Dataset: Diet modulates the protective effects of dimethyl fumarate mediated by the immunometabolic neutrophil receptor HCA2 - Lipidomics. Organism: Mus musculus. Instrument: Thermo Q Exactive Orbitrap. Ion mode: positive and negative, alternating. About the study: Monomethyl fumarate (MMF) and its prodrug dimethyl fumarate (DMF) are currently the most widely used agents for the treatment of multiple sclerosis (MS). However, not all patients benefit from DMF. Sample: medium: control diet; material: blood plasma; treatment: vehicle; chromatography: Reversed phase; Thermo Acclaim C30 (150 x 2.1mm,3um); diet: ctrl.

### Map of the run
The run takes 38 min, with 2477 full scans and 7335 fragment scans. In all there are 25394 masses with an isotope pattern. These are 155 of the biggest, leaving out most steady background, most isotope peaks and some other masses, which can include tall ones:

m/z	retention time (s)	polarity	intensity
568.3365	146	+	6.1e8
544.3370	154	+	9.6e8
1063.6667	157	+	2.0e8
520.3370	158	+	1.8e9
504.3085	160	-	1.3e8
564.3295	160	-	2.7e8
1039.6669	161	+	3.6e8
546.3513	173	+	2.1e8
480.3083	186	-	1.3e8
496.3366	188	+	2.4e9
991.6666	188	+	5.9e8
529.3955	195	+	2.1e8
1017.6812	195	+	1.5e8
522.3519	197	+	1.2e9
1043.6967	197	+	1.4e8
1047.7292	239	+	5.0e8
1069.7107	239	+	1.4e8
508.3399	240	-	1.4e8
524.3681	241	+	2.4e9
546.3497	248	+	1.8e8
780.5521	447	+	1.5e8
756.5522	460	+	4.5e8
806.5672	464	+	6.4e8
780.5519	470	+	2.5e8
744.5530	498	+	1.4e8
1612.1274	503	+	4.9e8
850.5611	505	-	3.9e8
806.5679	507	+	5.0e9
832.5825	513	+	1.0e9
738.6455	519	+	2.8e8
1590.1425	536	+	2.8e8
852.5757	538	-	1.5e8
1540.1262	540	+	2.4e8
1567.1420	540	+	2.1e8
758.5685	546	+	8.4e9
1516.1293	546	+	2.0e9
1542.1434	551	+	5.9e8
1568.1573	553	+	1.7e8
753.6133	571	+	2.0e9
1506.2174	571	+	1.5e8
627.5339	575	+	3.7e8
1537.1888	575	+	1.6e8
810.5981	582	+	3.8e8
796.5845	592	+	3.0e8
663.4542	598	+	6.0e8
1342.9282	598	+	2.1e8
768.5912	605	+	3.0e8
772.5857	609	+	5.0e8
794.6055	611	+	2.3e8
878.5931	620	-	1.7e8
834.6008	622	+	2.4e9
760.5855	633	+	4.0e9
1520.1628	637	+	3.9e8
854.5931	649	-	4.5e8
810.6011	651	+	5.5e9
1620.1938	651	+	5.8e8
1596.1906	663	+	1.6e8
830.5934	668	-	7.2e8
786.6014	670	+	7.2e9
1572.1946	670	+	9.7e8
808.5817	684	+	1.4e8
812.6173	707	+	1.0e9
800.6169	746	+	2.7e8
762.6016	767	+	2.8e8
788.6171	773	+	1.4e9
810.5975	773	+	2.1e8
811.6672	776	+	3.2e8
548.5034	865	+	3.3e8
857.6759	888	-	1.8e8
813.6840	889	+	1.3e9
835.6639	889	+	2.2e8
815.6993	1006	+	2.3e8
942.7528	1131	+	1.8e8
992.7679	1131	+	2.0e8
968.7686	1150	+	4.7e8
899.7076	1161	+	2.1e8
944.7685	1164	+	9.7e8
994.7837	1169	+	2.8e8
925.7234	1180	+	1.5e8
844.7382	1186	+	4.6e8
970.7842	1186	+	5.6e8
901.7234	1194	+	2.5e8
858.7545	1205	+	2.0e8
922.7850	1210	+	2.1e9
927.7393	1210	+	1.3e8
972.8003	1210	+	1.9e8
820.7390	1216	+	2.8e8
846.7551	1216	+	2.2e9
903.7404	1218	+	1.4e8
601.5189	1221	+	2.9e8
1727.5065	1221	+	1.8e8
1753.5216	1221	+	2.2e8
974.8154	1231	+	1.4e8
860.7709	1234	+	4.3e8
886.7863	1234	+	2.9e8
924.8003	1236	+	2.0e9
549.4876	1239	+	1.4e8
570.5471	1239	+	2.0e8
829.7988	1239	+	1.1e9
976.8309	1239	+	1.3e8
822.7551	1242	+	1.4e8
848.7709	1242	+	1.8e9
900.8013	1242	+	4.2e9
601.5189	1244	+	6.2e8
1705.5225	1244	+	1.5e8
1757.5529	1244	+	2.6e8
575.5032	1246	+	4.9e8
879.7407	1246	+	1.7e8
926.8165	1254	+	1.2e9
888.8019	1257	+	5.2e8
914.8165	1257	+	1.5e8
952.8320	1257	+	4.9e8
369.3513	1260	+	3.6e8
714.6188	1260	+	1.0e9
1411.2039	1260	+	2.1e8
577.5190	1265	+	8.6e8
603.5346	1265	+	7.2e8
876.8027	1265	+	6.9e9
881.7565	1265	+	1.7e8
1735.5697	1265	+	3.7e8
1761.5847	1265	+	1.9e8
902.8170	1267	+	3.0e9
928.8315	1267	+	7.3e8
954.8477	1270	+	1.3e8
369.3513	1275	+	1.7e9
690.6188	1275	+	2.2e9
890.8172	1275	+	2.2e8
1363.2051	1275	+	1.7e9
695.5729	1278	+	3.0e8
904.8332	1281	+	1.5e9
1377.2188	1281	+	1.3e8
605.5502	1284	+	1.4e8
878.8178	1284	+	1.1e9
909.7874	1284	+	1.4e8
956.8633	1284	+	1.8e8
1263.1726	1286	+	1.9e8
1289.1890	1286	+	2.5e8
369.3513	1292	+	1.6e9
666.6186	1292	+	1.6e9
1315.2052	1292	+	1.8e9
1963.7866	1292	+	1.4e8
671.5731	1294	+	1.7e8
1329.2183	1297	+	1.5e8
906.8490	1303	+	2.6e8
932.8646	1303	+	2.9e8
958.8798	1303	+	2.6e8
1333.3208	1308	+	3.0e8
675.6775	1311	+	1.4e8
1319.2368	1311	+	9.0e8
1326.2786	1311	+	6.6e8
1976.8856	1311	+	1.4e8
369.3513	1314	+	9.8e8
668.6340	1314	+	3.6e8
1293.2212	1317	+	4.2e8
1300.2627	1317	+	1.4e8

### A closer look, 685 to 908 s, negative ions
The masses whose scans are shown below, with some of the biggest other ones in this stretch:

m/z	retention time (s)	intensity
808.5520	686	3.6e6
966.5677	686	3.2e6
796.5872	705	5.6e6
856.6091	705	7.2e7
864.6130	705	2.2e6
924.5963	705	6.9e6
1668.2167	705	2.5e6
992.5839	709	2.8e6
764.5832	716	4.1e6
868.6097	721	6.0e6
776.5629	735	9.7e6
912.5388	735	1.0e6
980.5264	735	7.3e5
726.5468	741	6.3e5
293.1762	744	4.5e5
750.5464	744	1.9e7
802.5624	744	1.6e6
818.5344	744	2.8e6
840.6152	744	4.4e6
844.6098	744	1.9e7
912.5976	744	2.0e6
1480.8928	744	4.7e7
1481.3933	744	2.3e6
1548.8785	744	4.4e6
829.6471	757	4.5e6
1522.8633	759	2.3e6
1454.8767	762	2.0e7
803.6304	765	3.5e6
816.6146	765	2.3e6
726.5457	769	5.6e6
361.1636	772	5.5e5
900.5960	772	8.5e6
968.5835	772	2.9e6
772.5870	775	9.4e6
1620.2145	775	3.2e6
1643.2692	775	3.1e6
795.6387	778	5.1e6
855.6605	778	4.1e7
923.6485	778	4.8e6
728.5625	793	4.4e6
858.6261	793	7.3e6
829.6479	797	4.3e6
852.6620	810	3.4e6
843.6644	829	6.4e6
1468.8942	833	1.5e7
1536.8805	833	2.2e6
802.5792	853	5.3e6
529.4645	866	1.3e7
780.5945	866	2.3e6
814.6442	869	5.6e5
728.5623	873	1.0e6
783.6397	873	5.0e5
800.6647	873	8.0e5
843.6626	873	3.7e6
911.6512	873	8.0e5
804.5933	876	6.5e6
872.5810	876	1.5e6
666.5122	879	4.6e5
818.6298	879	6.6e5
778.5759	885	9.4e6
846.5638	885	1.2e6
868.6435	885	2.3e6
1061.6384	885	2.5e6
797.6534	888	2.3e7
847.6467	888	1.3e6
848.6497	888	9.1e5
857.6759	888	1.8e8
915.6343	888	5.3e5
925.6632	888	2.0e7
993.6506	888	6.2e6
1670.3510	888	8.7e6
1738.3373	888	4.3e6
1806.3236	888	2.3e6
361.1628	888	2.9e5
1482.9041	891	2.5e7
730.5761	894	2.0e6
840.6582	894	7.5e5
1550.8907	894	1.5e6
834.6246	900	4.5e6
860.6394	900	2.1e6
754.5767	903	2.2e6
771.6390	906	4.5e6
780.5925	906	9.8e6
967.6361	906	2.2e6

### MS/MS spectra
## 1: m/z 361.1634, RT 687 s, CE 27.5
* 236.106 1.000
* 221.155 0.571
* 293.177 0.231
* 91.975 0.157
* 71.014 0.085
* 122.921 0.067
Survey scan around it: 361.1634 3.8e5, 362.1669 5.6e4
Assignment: Low-mass fragments fit 71.014 C3H3O2-. Tentative formulas, best first: C20H25O6-, score 0.44. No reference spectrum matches.

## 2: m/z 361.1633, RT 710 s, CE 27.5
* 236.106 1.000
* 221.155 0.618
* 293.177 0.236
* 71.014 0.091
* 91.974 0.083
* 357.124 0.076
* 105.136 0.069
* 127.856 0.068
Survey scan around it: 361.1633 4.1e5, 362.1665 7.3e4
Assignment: Low-mass fragments fit 71.014 C3H3O2-. Tentative formulas, best first: C20H25O6-, score 0.44. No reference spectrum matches.

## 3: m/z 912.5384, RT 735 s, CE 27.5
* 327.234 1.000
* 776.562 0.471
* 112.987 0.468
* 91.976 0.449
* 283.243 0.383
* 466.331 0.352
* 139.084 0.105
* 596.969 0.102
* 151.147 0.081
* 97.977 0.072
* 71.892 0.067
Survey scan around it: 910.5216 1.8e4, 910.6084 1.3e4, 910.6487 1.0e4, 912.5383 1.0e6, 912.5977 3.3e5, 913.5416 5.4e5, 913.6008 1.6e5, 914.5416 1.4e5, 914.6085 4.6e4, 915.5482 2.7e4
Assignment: Probably PC 42:11;O, C50H78NO9P, as [M+HCOO]-. (p = 0.88).
Fragment ions: m/z 283.243 C21H31-

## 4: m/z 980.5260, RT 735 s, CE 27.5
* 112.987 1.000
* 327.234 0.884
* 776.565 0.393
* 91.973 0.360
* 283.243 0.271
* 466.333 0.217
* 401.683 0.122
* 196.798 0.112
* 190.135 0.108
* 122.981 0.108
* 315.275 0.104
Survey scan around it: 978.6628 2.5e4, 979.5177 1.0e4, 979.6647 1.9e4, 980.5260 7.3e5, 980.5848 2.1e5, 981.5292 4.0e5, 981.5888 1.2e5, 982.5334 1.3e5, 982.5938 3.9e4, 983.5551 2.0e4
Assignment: Elutes with scan 3, and the two masses fit one molecule, C50H78NO9P, as [M+HCOO]- there and [M+HCOO+HCOONa]- here. The ion is then C52H80NNaO13P-.
Fragment ions: m/z 112.987 C2H2NaO4-

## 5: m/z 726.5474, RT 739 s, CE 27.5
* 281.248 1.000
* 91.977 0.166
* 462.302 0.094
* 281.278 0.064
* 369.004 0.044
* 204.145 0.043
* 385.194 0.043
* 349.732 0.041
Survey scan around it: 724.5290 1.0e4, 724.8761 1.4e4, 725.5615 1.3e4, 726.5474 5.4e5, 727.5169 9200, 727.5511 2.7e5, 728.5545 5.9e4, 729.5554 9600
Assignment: Best ion formula, uncertain: C41H77NO7P-. Another ion of the same compound would help confirm this. (p = 0.51).
Fragment ions: m/z 281.248 C18H33O2- | m/z 462.302 C23H45NO6P-

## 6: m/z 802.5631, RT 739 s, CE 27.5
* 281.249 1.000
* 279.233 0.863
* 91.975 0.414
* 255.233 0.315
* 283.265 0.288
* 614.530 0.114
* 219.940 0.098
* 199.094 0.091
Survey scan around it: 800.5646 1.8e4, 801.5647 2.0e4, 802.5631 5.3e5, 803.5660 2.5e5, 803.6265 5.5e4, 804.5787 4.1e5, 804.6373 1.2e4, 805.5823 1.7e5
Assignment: Likely formula C42H80NO8P ([M+HCOO]-, ion C43H81NO10P-). (p = 0.79). Class: Glycerophospholipids.
Fragment ions: m/z 255.233 C16H31O2- | m/z 279.233 C18H31O2- | m/z 281.249 C18H33O2- | m/z 283.265 C18H35O2- | m/z 614.530 C36H73NO4P-

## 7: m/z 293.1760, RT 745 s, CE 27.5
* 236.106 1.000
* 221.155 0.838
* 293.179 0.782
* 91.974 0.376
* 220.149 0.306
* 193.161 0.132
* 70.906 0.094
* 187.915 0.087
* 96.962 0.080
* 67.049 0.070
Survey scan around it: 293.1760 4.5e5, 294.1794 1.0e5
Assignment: [M-H]- of C14H30O4S; probably Myristyl sulfate, CCCCCCCCCCCCCCOS(=O)(=O)O or a near isomer.

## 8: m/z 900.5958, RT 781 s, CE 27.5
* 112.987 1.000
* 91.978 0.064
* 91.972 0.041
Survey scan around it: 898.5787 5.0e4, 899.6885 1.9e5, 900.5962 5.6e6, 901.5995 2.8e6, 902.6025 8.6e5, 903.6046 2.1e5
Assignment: Best ion formula, uncertain: C48H87NO12P-. Another ion of the same compound would help confirm this. (p = 0.77).
Fragment ions: m/z 112.987 C4HO4-

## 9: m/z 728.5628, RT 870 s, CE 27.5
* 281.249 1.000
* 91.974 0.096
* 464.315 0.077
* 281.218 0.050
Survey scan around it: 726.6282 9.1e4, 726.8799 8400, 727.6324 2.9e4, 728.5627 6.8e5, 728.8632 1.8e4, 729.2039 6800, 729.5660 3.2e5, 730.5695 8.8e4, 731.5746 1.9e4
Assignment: Best ion formula, uncertain: C41H79NO7P-. A better scan would help confirm this. (p = 0.70).
Fragment ions: m/z 281.249 C18H33O2- | m/z 464.315 C23H47NO6P-

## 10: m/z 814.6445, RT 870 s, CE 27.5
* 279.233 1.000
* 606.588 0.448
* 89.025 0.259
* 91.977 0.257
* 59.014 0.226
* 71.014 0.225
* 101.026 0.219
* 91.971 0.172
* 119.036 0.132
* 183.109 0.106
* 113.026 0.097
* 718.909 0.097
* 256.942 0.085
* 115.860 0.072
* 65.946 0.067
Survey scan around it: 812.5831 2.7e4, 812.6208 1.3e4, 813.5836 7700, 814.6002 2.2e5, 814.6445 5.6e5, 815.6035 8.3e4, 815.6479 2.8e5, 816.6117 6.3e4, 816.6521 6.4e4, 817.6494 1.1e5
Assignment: Best ion formula, uncertain: C46H88NO10-. Another ion of the same compound would help confirm this. (p = 0.85).
Fragment ions: m/z 59.014 C2H3O2- | m/z 71.014 C3H3O2- | m/z 89.025 C3H5O3- | m/z 101.026 C4H5O3- | m/z 113.026 C5H5O3- | m/z 119.036 C4H7O4- | m/z 279.233 C18H31O2- | m/z 606.588 C39H76NO3-

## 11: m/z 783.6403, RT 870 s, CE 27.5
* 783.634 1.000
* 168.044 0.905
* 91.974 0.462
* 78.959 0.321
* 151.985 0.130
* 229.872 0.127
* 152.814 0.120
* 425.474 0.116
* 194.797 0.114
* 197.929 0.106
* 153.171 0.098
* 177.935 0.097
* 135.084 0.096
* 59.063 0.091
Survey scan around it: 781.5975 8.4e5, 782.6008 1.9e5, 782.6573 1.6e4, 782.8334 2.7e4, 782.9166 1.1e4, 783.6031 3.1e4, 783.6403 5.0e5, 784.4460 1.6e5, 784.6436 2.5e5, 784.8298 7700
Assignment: Best ion formula, uncertain: C45H88N2O6P-. Another ion of the same compound would help confirm this.

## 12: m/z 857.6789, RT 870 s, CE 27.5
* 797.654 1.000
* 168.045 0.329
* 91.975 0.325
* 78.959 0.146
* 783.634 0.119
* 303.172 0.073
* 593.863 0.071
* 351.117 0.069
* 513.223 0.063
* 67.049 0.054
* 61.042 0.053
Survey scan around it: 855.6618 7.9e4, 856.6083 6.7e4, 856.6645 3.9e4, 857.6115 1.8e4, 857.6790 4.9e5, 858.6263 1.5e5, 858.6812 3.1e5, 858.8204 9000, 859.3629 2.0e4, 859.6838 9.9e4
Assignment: sphingomyelin; SM 42:2;O2; C47H93N2O6P; [M+HCOO]-.
Fragment ions: m/z 78.959 O3P- | m/z 783.634 C46H88O7P- | m/z 797.654 C46H90N2O6P-

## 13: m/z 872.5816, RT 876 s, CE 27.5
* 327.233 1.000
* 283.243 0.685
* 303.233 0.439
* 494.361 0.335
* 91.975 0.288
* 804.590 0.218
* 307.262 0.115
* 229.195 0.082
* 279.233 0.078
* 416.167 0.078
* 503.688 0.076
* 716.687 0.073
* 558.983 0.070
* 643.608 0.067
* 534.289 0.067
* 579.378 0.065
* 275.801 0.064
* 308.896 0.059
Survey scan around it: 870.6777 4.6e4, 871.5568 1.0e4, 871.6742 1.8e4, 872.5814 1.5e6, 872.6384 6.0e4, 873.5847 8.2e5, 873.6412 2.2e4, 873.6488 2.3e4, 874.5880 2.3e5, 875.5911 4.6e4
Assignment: Probably PE O-42:6, C47H84NO7P, as [M-H+HCOONa]-. Another ion of the same compound would help confirm this. (p = 0.78).
Fragment ions: m/z 307.262 C18H36NaO2- | m/z 534.289 C25H45NO9P-

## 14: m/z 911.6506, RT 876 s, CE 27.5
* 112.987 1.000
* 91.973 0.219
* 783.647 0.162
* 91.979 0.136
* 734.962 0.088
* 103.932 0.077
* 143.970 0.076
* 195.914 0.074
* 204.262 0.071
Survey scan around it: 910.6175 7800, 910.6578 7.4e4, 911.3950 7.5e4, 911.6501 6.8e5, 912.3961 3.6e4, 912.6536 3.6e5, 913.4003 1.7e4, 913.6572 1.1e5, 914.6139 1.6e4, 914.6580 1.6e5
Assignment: Best ion formula, uncertain: C48H93N2NaO10P-. Another ion of the same compound would help confirm this. (p = 0.82)

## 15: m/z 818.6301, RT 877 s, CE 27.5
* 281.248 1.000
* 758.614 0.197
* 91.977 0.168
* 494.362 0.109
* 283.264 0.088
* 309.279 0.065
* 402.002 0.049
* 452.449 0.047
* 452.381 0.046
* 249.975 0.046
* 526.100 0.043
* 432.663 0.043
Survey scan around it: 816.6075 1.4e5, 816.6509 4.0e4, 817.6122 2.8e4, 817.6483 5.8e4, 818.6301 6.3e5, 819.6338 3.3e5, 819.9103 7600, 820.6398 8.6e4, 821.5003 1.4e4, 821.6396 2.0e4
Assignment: A weak lead: PC O-36:1, C44H88NO7P, [M+HCOO]-. (p = 0.59).
Fragment ions: m/z 281.248 C18H33O2- | m/z 283.264 C18H35O2- | m/z 309.279 C20H37O2- | m/z 452.449 C29H58NO2- | m/z 494.362 C25H53NO6P-

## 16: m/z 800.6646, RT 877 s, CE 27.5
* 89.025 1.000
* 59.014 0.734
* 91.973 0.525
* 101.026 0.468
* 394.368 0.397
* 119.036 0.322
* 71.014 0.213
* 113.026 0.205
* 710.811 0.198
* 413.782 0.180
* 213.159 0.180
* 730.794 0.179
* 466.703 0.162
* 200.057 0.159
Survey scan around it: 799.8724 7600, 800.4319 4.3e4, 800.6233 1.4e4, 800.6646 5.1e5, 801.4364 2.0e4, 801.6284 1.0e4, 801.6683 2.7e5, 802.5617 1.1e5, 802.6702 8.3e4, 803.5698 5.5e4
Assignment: A weak lead: HexCer 40:0;O3, C46H91NO9, [M-H]-. (p = 0.64).
Fragment ions: m/z 59.014 C2H3O2- | m/z 71.014 C3H3O2- | m/z 89.025 C3H5O3- | m/z 101.026 C4H5O3- | m/z 119.036 C4H7O4- | m/z 200.057 C8H10NO5- | m/z 394.368 C25H48NO2-

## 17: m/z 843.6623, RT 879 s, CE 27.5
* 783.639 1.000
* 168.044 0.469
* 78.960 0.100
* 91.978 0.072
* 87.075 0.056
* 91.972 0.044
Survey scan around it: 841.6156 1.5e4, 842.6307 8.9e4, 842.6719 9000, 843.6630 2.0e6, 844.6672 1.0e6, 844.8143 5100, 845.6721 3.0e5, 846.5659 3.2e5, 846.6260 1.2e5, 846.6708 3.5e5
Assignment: [M+HCOO]- of SM 41:2;O2, C46H91N2O6P (rule-based lipid annotation).
Fragment ions: m/z 78.960 O3P- | m/z 168.044 C4H11NO4P- | m/z 783.639 C45H88N2O6P-

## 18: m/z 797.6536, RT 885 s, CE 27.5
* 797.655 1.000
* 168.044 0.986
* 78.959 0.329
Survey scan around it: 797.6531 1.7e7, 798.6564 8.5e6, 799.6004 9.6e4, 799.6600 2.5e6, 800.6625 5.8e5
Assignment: This mass peaks at the same time as that of scan 12, which has this ion among its fragments, so it may be a piece formed before the scan. Going by this scan only: Likely formula C46H91N2O6P ([M-H]-, ion C46H90N2O6P-). (p = 0.88).
Fragment ions: m/z 78.959 O3P- | m/z 168.044 C4H11NO4P- | m/z 797.655 C46H90N2O6P- (precursor)

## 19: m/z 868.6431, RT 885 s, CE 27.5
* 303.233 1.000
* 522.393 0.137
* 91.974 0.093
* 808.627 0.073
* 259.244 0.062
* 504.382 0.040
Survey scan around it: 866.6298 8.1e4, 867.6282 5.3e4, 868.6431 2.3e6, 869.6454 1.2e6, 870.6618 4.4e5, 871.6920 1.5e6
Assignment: Probably PC O-40:4, C48H90NO7P, as [M+HCOO]-. (p = 0.72).
Fragment ions: m/z 259.244 C19H31- | m/z 303.233 C20H31O2- | m/z 504.382 C27H55NO5P- | m/z 522.393 C27H57NO6P- | m/z 808.627 C47H87NO7P-

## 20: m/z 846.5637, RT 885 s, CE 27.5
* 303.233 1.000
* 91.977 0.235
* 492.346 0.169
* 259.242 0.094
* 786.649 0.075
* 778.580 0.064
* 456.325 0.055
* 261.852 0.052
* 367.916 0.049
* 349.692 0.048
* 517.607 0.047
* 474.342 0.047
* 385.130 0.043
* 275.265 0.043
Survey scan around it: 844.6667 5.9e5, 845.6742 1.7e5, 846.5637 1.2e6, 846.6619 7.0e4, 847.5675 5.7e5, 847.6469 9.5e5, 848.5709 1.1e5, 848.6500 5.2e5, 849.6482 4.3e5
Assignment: Probably PE O-40:5, C45H82NO7P, as [M-H+HCOONa]-. Another ion of the same compound would help confirm this. (p = 0.89)

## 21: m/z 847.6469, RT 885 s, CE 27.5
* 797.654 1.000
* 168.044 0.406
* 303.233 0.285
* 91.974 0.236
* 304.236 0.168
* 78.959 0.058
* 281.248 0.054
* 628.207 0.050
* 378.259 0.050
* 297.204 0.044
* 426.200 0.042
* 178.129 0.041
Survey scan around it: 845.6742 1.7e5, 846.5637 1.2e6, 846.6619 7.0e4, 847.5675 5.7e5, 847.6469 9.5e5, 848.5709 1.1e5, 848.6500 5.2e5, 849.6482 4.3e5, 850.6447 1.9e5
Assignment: This mass peaks at the same time as that of scan 12, and together they fit one molecule, C47H93N2O6P, as [M+HCOO]- there and [M+Cl]- here. Probably SM 42:2;O2, C47H93N2O6P, as [M+Cl]-. (p = 0.74).
Fragment ions: m/z 281.248 C18H33O2- | m/z 303.233 C20H31O2-

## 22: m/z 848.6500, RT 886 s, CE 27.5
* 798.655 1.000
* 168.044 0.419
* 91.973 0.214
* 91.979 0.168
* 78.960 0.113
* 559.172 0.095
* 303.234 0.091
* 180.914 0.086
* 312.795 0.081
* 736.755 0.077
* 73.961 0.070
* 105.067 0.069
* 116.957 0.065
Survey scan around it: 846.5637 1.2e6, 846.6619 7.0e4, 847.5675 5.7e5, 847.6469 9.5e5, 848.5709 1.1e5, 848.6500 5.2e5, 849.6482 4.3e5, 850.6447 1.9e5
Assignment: Best ion formula, uncertain: C47H93ClN2O6P-. What was isolated is the M+1 isotope of that ion.

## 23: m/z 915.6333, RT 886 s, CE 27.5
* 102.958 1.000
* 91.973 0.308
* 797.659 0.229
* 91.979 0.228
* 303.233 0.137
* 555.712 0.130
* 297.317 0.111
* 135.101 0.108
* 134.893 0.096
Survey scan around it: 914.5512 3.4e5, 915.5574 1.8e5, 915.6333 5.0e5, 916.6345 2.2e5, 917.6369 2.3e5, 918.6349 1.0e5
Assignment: Best ion formula, uncertain: C48H94ClN2NaO8P-. Another ion of the same compound would help confirm this. (p = 0.67).
Fragment ions: m/z 297.317 C20H41O-

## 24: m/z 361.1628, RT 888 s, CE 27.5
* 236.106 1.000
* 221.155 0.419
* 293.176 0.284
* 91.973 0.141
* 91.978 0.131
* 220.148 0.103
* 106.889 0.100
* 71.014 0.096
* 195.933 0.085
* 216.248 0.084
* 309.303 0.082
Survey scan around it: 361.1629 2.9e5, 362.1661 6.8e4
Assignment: Likely formula C17H26O4 ([M-H+HCOONa]-, ion C18H26NaO6-). Another ion of the same compound would help confirm this. (p = 0.80).
Fragment ions: m/z 71.014 C3H3O2- | m/z 220.148 C14H20O2-• | m/z 221.155 C14H21O2- | m/z 236.106 C13H16O4-•

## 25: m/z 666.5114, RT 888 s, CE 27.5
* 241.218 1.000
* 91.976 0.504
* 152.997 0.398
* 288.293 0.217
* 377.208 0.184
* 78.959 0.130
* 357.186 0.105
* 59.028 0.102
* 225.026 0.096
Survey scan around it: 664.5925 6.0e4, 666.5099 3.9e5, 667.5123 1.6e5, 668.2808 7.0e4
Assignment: Tentative formulas, best first: C35H73NO8P-, score 0.30. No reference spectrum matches.

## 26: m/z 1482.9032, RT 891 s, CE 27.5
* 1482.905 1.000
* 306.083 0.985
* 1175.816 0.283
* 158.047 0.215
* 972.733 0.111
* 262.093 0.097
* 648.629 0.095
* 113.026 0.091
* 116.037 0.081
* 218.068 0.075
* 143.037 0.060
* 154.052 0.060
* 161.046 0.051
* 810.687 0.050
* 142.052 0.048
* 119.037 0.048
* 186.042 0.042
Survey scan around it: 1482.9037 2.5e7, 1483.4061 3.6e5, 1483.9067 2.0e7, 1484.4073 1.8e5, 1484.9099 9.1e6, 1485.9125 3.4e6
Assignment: Best ion formula, uncertain: C73H132N3O27-. (p = 0.86).
Fragment ions: m/z 116.037 C4H6NO3- | m/z 119.037 C4H7O4- | m/z 142.052 C6H8NO3- | m/z 143.037 C6H7O4- | m/z 154.052 C7H8NO3- | m/z 158.047 C6H8NO4- | m/z 161.046 C6H9O5- | m/z 186.042 C7H8NO5- | m/z 218.068 C8H12NO6- | m/z 262.093 C10H16NO7- | m/z 306.083 C11H16NO9- | m/z 1482.905 C73H132N3O27- (precursor)

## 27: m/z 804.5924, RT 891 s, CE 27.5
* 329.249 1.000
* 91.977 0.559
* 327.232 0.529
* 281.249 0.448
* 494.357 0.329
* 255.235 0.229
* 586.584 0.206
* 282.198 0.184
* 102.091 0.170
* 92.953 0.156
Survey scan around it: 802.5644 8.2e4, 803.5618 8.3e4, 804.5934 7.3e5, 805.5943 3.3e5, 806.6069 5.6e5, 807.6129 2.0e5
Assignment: This mass peaks at the same time as that of scan 13, and together they fit one molecule, C47H84NO7P, as [M-H+HCOONa]- there and [M-H]- here. The ion is then C47H83NO7P-.
Fragment ions: m/z 255.235 C16H31O2- | m/z 281.249 C18H33O2- | m/z 329.249 C22H33O2- | m/z 494.357 C29H51O4P-•

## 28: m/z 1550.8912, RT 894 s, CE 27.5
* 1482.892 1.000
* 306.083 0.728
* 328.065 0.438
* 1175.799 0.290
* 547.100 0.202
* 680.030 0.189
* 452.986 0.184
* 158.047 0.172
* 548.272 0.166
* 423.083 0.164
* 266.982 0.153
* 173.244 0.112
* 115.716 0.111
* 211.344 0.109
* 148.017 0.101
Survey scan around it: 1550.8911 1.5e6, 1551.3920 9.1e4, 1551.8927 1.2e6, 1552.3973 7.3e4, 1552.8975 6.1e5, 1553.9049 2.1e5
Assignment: Tentatively CCCCCCCCCCCCCC=CC(O)C(COC1OC(CO)C(OC2OC(CO)C(OC3OC(CO)C(O)C(O)C3NC(C)=O)C(OC3(C(=O)O)CC(O)C(NC(=O)CO)C(C(O)C(O)CO)O3)C2O)C(O)C1O)NC(=O)CCCCCCCCCCCCCCCCCCCCCCC or a related isomer (C73H133N3O27, [M-H+HCOONa]-). Another ion of the same compound would help confirm this. (p = 0.51).
Fragment ions: m/z 158.047 C6H8NO4-

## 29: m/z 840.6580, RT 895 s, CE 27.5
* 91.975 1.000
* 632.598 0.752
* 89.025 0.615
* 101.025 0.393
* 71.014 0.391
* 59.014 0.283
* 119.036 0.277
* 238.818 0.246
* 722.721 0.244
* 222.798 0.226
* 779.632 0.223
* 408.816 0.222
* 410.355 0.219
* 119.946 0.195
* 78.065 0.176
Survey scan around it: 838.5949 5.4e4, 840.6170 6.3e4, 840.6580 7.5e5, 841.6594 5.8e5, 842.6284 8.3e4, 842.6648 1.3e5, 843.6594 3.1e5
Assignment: Best ion formula, uncertain: C48H90NO10-. (p = 0.65).
Fragment ions: m/z 59.014 C2H3O2- | m/z 71.014 C3H3O2- | m/z 89.025 C3H5O3- | m/z 101.025 C4H5O3- | m/z 119.036 C4H7O4- | m/z 410.355 C29H46O-• | m/z 632.598 C41H78NO3- | m/z 779.632 C46H85NO8-•

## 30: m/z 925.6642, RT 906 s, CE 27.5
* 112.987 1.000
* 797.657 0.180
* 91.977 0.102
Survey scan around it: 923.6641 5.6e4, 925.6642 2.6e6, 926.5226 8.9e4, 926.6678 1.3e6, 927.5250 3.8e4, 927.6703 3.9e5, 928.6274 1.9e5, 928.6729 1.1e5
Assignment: This mass peaks at the same time as that of scan 12, and together they fit one molecule, C47H93N2O6P, as [M+HCOO]- there and [M+HCOO+HCOONa]- here. The ion is then C49H95N2NaO10P-.
Fragment ions: m/z 112.987 C2H2NaO4-

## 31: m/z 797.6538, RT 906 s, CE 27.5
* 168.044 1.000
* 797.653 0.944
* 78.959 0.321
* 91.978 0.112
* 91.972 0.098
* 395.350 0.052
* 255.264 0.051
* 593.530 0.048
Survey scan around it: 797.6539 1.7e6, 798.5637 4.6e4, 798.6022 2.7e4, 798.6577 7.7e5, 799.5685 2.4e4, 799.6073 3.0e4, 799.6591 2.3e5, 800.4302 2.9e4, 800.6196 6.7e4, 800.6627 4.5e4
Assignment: This mass peaks at the same time as that of scan 12, whose fragments include this mass, so it may be a piece broken off in the ion source. Without that clue: Probably SM 41:2;O2, C46H91N2O6P, as [M-H]-. (p = 0.84).
Fragment ions: m/z 78.959 O3P- | m/z 168.044 C4H11NO4P- | m/z 797.653 C46H90N2O6P- (precursor)

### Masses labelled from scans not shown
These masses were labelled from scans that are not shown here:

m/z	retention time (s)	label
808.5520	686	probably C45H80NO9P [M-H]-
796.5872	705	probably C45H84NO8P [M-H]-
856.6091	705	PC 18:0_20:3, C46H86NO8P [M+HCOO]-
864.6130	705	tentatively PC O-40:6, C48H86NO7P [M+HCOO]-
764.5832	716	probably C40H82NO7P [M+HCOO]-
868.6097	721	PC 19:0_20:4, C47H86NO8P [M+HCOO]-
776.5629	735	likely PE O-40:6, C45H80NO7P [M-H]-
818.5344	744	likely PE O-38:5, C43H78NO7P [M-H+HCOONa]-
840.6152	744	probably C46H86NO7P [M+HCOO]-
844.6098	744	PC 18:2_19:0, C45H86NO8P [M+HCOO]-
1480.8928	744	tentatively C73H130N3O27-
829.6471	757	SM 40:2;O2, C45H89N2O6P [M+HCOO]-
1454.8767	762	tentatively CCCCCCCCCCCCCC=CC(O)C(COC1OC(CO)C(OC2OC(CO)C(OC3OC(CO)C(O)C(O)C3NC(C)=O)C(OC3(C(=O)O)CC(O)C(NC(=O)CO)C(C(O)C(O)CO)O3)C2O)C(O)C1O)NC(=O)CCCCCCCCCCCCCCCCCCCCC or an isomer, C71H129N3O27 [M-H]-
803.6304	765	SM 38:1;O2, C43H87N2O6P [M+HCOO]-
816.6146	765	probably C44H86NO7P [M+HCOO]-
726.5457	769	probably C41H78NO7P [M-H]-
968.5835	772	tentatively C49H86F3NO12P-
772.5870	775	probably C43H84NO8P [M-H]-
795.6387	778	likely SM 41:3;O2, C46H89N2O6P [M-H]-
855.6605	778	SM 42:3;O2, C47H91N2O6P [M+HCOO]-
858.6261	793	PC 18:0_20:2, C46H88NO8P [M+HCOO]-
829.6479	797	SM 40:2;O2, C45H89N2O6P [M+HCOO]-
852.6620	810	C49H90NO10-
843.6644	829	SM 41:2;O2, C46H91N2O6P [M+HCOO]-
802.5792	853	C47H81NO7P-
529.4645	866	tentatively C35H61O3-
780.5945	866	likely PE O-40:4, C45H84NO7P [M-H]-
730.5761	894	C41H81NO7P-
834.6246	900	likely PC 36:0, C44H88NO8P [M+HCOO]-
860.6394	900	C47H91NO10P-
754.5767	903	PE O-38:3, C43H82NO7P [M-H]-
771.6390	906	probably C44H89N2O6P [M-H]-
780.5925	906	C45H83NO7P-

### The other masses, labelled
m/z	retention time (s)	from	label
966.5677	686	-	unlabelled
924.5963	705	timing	probably [M+HCOO+HCOONa]- of the molecule that gives 856.6091 (PC 18:0_20:3)
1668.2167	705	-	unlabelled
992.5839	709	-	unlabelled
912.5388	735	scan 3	likely PC 42:11;O, C50H78NO9P [M+HCOO]-
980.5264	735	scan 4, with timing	probably [M+HCOO+HCOONa]- of the molecule that gives 912.5388 (likely PC 42:11;O)
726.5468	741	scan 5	tentatively C41H77NO7P-
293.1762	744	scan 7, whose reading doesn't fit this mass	unlabelled
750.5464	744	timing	probably [M-H]- of the molecule that gives 818.5344 (likely PE O-38:5)
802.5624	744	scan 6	probably C42H80NO8P [M+HCOO]-
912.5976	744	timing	probably [M+HCOO+HCOONa]- of the molecule that gives 844.6098 (PC 18:2_19:0)
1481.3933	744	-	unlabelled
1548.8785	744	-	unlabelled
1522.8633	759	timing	probably [M-H+HCOONa]- of the molecule that gives 1454.8767 (C71H129N3O27)
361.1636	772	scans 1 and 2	unlabelled
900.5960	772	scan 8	tentatively C48H87NO12P-
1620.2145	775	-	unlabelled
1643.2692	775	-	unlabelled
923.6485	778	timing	probably [M+HCOO+HCOONa]- of the molecule that gives 855.6605 (SM 42:3;O2)
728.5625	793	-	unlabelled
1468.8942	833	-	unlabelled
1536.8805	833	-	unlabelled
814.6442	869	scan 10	tentatively C46H88NO10-
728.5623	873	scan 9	tentatively C41H79NO7P-
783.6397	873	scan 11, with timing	C45H88N2O6P-, probably an in-source fragment of the molecule that gives 843.6626 (SM 41:2;O2)
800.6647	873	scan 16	tentatively HexCer 40:0;O3, C46H91NO9 [M-H]-
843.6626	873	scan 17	SM 41:2;O2, C46H91N2O6P [M+HCOO]-
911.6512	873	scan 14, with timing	probably [M+HCOO+HCOONa]- of the molecule that gives 843.6626 (SM 41:2;O2)
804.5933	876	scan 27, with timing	probably [M-H]- of the molecule that gives 872.5810 (likely PE O-42:6)
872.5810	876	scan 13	likely PE O-42:6, C47H84NO7P [M-H+HCOONa]-
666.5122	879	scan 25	unlabelled
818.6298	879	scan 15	tentatively PC O-36:1, C44H88NO7P [M+HCOO]-
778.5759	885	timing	probably [M-H]- of the molecule that gives 846.5638 (likely PE O-40:5)
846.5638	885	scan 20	likely PE O-40:5, C45H82NO7P [M-H+HCOONa]-
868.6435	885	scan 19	likely PC O-40:4, C48H90NO7P [M+HCOO]-
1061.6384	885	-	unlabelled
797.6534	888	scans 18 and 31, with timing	likely SM 41:2;O2, C46H91N2O6P [M-H]-, though it may just be an in-source fragment of the molecule that gives 857.6759 (SM 42:2;O2)
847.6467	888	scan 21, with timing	probably [M+Cl]- of the molecule that gives 857.6759 (SM 42:2;O2)
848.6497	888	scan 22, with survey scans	probably an isotope peak of 847.6467
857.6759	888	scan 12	SM 42:2;O2, C47H93N2O6P [M+HCOO]-
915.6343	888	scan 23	tentatively C48H94ClN2NaO8P-
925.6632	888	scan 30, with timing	probably [M+HCOO+HCOONa]- of the molecule that gives 857.6759 (SM 42:2;O2)
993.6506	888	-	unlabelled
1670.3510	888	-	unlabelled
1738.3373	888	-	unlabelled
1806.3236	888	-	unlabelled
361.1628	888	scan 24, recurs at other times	probably C17H26O4 [M-H+HCOONa]- (perhaps background, or a peak's tail)
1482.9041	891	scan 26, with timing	probably [M-H]- of the molecule that gives 1550.8907 (C73H133N3O27)
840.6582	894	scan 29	tentatively C48H90NO10-
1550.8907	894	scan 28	tentatively CCCCCCCCCCCCCC=CC(O)C(COC1OC(CO)C(OC2OC(CO)C(OC3OC(CO)C(O)C(O)C3NC(C)=O)C(OC3(C(=O)O)CC(O)C(NC(=O)CO)C(C(O)C(O)CO)O3)C2O)C(O)C1O)NC(=O)CCCCCCCCCCCCCCCCCCCCCCC or an isomer, C73H133N3O27 [M-H+HCOONa]-
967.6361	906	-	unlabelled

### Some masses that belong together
- At 705 s, 2 masses probably come from one molecule, PC 18:0_20:3 (C46H86NO8P): 856.6091 [M+HCOO]- and 924.5963 [M+HCOO+HCOONa]-.
- At 735 s, 2 masses probably come from one molecule, likely PC 42:11;O (C50H78NO9P): 912.5388 [M+HCOO]- and 980.5264 [M+HCOO+HCOONa]-.
- At 744 s, 2 masses probably come from one molecule, PC 18:2_19:0 (C45H86NO8P): 844.6098 [M+HCOO]- and 912.5976 [M+HCOO+HCOONa]-.
- At 744 s, 2 masses probably come from one molecule, likely PE O-38:5 (C43H78NO7P): 818.5344 [M-H+HCOONa]- and 750.5464 [M-H]-.
- At 762 s, 2 masses probably come from one molecule, tentatively CCCCCCCCCCCCCC=CC(O)C(COC1OC(CO)C(OC2OC(CO)C(OC3OC(CO)C(O)C(O)C3NC(C)=O)C(OC3(C(=O)O)CC(O)C(NC(=O)CO)C(C(O)C(O)CO)O3)C2O)C(O)C1O)NC(=O)CCCCCCCCCCCCCCCCCCCCC or an isomer (C71H129N3O27): 1454.8767 [M-H]- and 1522.8633 [M-H+HCOONa]-.
- At 778 s, 2 masses probably come from one molecule, SM 42:3;O2 (C47H91N2O6P): 855.6605 [M+HCOO]- and 923.6485 [M+HCOO+HCOONa]-.
- At 873 s, 3 masses probably come from one molecule, SM 41:2;O2 (C46H91N2O6P): 843.6626 [M+HCOO]-, 911.6512 [M+HCOO+HCOONa]- and 783.6397 fragment.
- At 876 s, 2 masses probably come from one molecule, likely PE O-42:6 (C47H84NO7P): 872.5810 [M-H+HCOONa]- and 804.5933 [M-H]-.
- At 885 s, 2 masses probably come from one molecule, likely PE O-40:5 (C45H82NO7P): 846.5638 [M-H+HCOONa]- and 778.5759 [M-H]-.
- At 888 s, 3 masses probably come from one molecule, SM 42:2;O2 (C47H93N2O6P): 857.6759 [M+HCOO]-, 847.6467 [M+Cl]- and 925.6632 [M+HCOO+HCOONa]-.
- At 894 s, 2 masses probably come from one molecule, tentatively CCCCCCCCCCCCCC=CC(O)C(COC1OC(CO)C(OC2OC(CO)C(OC3OC(CO)C(O)C(O)C3NC(C)=O)C(OC3(C(=O)O)CC(O)C(NC(=O)CO)C(C(O)C(O)CO)O3)C2O)C(O)C1O)NC(=O)CCCCCCCCCCCCCCCCCCCCCCC or an isomer (C73H133N3O27): 1550.8907 [M-H+HCOONa]- and 1482.9041 [M-H]-.